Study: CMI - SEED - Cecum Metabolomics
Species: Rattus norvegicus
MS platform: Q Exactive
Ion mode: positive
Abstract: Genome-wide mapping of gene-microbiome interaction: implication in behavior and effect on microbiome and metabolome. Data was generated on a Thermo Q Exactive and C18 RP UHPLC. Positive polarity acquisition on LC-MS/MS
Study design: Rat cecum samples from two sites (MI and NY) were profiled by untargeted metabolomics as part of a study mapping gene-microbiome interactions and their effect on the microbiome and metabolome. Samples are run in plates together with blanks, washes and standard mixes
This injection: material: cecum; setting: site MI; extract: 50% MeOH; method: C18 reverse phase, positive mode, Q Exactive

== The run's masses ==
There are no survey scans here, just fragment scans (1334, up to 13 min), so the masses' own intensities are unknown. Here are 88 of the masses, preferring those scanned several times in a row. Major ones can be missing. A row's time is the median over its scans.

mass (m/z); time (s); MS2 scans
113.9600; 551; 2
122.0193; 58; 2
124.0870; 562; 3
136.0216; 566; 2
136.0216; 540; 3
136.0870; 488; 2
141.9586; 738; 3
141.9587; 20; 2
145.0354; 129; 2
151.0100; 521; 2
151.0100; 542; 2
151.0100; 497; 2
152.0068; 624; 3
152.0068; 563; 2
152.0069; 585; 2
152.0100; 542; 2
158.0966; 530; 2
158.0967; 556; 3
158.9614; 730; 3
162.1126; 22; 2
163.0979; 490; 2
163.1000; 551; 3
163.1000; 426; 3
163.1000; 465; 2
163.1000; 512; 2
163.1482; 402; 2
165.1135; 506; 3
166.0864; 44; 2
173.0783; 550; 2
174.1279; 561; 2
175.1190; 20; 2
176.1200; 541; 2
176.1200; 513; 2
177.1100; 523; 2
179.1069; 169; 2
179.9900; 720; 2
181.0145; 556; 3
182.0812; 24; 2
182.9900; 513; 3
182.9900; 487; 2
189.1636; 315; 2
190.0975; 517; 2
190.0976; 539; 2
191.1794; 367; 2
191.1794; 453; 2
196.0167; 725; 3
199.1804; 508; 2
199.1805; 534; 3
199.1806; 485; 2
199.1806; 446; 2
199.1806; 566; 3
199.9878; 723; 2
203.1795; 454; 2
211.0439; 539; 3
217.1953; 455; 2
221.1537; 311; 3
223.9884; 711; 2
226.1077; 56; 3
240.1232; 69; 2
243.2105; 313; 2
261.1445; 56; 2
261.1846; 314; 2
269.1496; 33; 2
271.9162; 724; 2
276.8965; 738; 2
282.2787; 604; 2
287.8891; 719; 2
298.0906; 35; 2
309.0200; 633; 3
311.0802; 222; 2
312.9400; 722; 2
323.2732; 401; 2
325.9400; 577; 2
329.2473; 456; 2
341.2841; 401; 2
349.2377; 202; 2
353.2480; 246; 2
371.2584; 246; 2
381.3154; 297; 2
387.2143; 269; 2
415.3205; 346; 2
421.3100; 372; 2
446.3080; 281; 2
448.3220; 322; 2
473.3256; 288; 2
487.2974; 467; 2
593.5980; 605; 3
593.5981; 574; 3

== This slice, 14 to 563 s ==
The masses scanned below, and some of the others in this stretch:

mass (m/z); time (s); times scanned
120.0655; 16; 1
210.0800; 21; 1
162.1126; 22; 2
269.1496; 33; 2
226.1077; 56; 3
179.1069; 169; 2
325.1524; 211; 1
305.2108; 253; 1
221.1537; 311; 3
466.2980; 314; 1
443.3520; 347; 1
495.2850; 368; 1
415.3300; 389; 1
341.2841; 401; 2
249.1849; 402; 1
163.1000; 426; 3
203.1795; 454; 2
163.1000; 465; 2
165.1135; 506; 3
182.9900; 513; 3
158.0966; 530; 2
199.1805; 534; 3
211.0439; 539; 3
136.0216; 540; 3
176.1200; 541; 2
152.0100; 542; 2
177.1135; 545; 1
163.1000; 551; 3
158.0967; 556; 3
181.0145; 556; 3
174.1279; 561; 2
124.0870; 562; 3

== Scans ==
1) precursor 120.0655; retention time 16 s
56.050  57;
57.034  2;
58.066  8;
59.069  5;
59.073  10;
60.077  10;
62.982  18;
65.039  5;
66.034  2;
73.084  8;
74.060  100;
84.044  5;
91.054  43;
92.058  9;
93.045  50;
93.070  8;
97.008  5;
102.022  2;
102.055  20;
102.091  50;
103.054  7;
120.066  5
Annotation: [M+H]+ of C4H9NO3; best candidate, uncertain: threonine, CC(O)C(N)C(=O)O. This spectrum alone may not be enough to confirm it.
Peaks: 120.066 = C4H10NO3+ precursor; 102.055 = C4H8NO2+ (H2O lost); 84.044 = C4H6NO+ (2 H2O lost); 74.060 = C3H8NO+ (CH2O2 lost); 58.066 = C3H8N+ (CH2O3 lost); 56.050 = C3H6N+ (CH2O2 + H2O lost)
Candidates for C4H9NO3 [M+H]+, with the chance of each: threonine, CC(O)C(N)C(=O)O: 0.55; other: 0.45

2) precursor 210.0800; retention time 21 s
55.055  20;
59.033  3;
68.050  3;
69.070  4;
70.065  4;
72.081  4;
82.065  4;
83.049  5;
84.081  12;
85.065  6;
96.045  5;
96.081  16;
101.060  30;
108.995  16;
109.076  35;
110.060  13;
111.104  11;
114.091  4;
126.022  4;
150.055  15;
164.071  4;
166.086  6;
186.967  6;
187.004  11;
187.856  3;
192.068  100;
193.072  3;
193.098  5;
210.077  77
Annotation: Neutral losses: H2O to 192.068. By mass alone: 109.076 C6H9N2+, 101.060 C5H9O2+, 96.081 C6H10N+, 85.065 C5H9O+, 84.081 C5H10N+, 55.055 C4H7+. No formula scored well. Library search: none.

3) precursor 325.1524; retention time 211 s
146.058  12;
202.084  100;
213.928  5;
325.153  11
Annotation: Ion formula C17H22N2NaO3+; adduct and structure open.
Peaks: 325.153 = C17H22N2NaO3+ precursor; 202.084 = C10H13NNaO2+ (C7H9NO lost); 146.058 = C7H9NNaO+ (C10H13NO2 lost)

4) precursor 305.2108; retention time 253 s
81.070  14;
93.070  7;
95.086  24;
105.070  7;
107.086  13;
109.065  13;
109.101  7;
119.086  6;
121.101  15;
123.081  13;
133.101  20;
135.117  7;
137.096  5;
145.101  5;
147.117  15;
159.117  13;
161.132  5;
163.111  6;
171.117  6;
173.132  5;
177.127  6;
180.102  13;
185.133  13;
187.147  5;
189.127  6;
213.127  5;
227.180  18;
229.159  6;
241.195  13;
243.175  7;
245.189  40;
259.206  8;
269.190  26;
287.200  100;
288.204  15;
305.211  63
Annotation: Likely formula C19H28O3 ([M+H]+, ion C19H29O3+).
Peaks: 305.211 = C19H29O3+ precursor; 287.200 = C19H27O2+ (H2O lost); 269.190 = C19H25O+ (2 H2O lost); 259.206 = C18H27O+ (CH2O2 lost); 245.189 = C17H25O+ (C2H4O2 lost); 243.175 = C17H23O+ (C2H6O2 lost); 241.195 = C18H25+ (CH2O2 + H2O lost); 229.159 = C16H21O+ (C3H8O2 lost); 227.180 = C17H23+ (C2H6O3 lost); 189.127 = C13H17O+ (C6H12O2 lost); 187.147 = C14H19+ (C5H10O3 lost); 185.133 = C14H17+ (C5H12O3 lost); 177.127 = C12H17O+ (C7H12O2 lost); 173.132 = C13H17+ (C6H12O3 lost); 171.117 = C13H15+ (C6H14O3 lost); 163.111 = C11H15O+ (C8H14O2 lost); 161.132 = C12H17+ (C7H12O3 lost); 159.117 = C12H15+ (C7H14O3 lost); 147.117 = C11H15+ (C8H14O3 lost); 145.101 = C11H13+ (C8H16O3 lost); 137.096 = C9H13O+ (C10H16O2 lost); 135.117 = C10H15+ (C9H14O3 lost); 133.101 = C10H13+ (C9H16O3 lost); 123.081 = C8H11O+ (C11H18O2 lost); 121.101 = C9H13+ (C10H16O3 lost); 119.086 = C9H11+ (C10H18O3 lost); 109.101 = C8H13+ (C11H16O3 lost); 109.065 = C7H9O+ (C12H20O2 lost); 107.086 = C8H11+ (C11H18O3 lost); 105.070 = C8H9+; 95.086 = C7H11+; 93.070 = C7H9+; 81.070 = C6H9+

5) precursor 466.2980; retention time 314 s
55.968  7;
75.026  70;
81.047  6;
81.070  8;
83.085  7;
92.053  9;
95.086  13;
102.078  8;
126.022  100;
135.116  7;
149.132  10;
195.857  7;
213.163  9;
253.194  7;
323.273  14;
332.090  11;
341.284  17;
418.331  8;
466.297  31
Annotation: [M+H-H2O]+ of C26H45NO5S: Taurolithocholic acid, CC(CCC(=O)NCCS(=O)(=O)O)C1CCC2C3CCC4CC(O)CCC4(C)C3CCC12C, or an isomer much like it. Class: Steroids and steroid derivatives.
Peaks: 466.297 = C26H44NO4S+ precursor; 418.331 = C26H44NO3+ (OS lost); 341.284 = C24H37O+ (C2H7NO3S lost); 323.273 = C24H35+; 253.194 = C19H25+; 213.163 = C16H21+; 149.132 = C11H17+; 135.116 = C10H15+; 126.022 = C2H8NO3S+; 95.086 = C7H11+; 92.053 = C3H10NS+; 83.085 = C6H11+; 81.070 = C6H9+; 75.026 = C3H7S+
Candidates for C26H45NO5S [M+H-H2O]+, with the chance of each: Taurolithocholic acid, CC(CCC(=O)NCCS(=O)(=O)O)C1CCC2C3CCC4CC(O)CCC4(C)C3CCC12C: 0.38; CC(CCC(=O)NCCS(=O)(=O)O)C1CCC2C3CCC4CC(O)CCC4(C)C3CC(C)C12: 0.03; other: 0.59

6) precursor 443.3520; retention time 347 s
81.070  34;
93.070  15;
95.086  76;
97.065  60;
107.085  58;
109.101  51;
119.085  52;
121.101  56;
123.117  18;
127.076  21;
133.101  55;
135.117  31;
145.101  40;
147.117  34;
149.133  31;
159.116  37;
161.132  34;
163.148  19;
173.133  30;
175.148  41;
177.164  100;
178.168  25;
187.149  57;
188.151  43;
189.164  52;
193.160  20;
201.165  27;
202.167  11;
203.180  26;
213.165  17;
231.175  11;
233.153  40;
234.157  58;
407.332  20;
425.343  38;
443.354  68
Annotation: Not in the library, but it fragments like a known compound (C=C(C)C1CCC2(C(=O)O)CCC3(C)C(CCC4C5(C)CCC(=O)C(C)(C)C5C(O)CC43C)C12) offset by -27.9949 = -CO. So [M+H]+ of C29H46O3. The scaffold is a hypothesis.
Peaks: 443.354 = C29H47O3+ precursor; 425.343 = C29H45O2+ (H2O lost); 407.332 = C29H43O+ (2 H2O lost); 231.175 = C16H23O+; 203.180 = C15H23+; 201.165 = C15H21+; 193.160 = C13H21O+; 189.164 = C14H21+; 187.149 = C14H19+; 177.164 = C13H21+; 175.148 = C13H19+; 173.133 = C13H17+; 163.148 = C12H19+; 161.132 = C12H17+; 159.116 = C12H15+; 149.133 = C11H17+; 147.117 = C11H15+; 145.101 = C11H13+; 135.117 = C10H15+; 133.101 = C10H13+; 123.117 = C9H15+; 121.101 = C9H13+; 119.085 = C9H11+; 109.101 = C8H13+; 107.085 = C8H11+; 95.086 = C7H11+; 93.070 = C7H9+; 81.070 = C6H9+

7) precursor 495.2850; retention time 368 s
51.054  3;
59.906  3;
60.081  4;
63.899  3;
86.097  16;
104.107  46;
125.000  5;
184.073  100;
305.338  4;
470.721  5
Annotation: By mass alone: 104.107 C5H14NO+, 86.097 C5H12N+. Often a marker: 104.107 (choline); isomers are possible. Candidate ion formulas, none certain: C29H39N2O5+, score 0.38. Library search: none.

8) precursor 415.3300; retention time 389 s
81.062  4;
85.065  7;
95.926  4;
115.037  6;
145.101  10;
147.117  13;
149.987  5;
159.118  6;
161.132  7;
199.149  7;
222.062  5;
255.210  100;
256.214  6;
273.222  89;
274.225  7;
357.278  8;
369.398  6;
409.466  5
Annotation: By mass alone: 161.132 C12H17+, 147.117 C11H15+, 145.101 C11H13+, 85.065 C5H9O+. No formula scored well. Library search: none.

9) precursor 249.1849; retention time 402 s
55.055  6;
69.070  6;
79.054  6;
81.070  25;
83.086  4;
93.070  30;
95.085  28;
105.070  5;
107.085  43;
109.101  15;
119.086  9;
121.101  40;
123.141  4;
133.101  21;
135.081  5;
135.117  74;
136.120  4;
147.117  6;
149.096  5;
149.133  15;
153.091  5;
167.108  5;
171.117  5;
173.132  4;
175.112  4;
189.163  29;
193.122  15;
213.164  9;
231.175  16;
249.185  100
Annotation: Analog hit: FA 18:3;O | [M+H-H2O]+ | delta -28.0313 | -C2H4. Ion formula C16H25O2+. The scaffold is a hypothesis.
Peaks: 249.185 = C16H25O2+ precursor; 231.175 = C16H23O+ (H2O lost); 213.164 = C16H21+ (2 H2O lost); 193.122 = C12H17O2+ (C4H8 lost); 189.163 = C14H21+ (C2H4O2 lost); 175.112 = C12H15O+ (C4H10O lost); 173.132 = C13H17+ (C3H8O2 lost); 171.117 = C13H15+; 167.108 = C10H15O2+ (C6H10 lost); 153.091 = C9H13O2+ (C7H12 lost); 149.133 = C11H17+ (C5H8O2 lost); 149.096 = C10H13O+ (C6H12O lost); 147.117 = C11H15+ (C5H10O2 lost); 135.117 = C10H15+ (C6H10O2 lost); 135.081 = C9H11O+ (C7H14O lost); 133.101 = C10H13+ (C6H12O2 lost); 121.101 = C9H13+ (C7H12O2 lost); 119.086 = C9H11+ (C7H14O2 lost); 109.101 = C8H13+ (C8H12O2 lost); 107.085 = C8H11+ (C8H14O2 lost); 105.070 = C8H9+ (C8H16O2 lost); 95.085 = C7H11+ (C9H14O2 lost); 93.070 = C7H9+ (C9H16O2 lost); 83.086 = C6H11+ (C10H14O2 lost); 81.070 = C6H9+ (C10H16O2 lost); 79.054 = C6H7+ (C10H18O2 lost); 69.070 = C5H9+ (C11H16O2 lost); 55.055 = C4H7+ (C12H18O2 lost)

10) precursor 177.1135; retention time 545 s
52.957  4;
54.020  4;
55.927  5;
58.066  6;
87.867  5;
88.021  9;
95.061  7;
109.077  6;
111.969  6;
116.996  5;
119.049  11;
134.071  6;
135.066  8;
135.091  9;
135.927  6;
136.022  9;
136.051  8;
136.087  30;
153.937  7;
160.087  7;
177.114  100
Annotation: Ion formula C9H13N4+; adduct and structure open.
Peaks: 177.114 = C9H13N4+ precursor; 160.087 = C9H10N3+ (NH3 lost); 136.087 = C7H10N3+ (C2H3N lost); 135.091 = C8H11N2+ (CH2N2 lost); 135.066 = C6H7N4+ (C3H6 lost); 134.071 = C7H8N3+ (C2H5N lost); 109.077 = C6H9N2+ (C3H4N2 lost); 95.061 = C5H7N2+ (C4H6N2 lost); 58.066 = C3H8N+ (C6H5N3 lost)

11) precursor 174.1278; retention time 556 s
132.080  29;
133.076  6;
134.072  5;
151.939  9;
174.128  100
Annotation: Likely formula C12H15N ([M+H]+, ion C12H16N+).
Peaks: 174.128 = C12H16N+ precursor; 132.080 = C9H10N+ (C3H6 lost)

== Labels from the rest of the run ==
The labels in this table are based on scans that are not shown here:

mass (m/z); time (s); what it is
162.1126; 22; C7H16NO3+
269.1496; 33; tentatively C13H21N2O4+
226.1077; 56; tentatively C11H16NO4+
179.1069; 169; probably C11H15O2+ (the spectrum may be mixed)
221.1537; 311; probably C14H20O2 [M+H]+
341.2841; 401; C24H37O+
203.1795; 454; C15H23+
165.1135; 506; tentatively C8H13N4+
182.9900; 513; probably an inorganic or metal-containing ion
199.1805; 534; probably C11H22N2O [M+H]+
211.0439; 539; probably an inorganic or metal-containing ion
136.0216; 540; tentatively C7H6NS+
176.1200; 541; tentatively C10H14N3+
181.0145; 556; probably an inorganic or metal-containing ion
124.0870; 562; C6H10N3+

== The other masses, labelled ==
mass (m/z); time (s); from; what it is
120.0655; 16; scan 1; tentatively threonine, C4H9NO3 [M+H]+
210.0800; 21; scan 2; unlabelled
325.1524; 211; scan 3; C17H22N2NaO3+
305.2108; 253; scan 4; probably C19H28O3 [M+H]+
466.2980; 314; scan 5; Taurolithocholic acid or an isomer, C26H45NO5S [M+H-H2O]+
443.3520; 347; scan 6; probably C29H46O3 [M+H]+
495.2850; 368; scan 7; unlabelled
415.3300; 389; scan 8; unlabelled
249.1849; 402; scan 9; C16H25O2+
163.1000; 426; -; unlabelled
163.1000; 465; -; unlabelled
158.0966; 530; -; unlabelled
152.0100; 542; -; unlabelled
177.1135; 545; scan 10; C9H13N4+
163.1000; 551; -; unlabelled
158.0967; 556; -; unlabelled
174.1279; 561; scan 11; probably C12H15N [M+H]+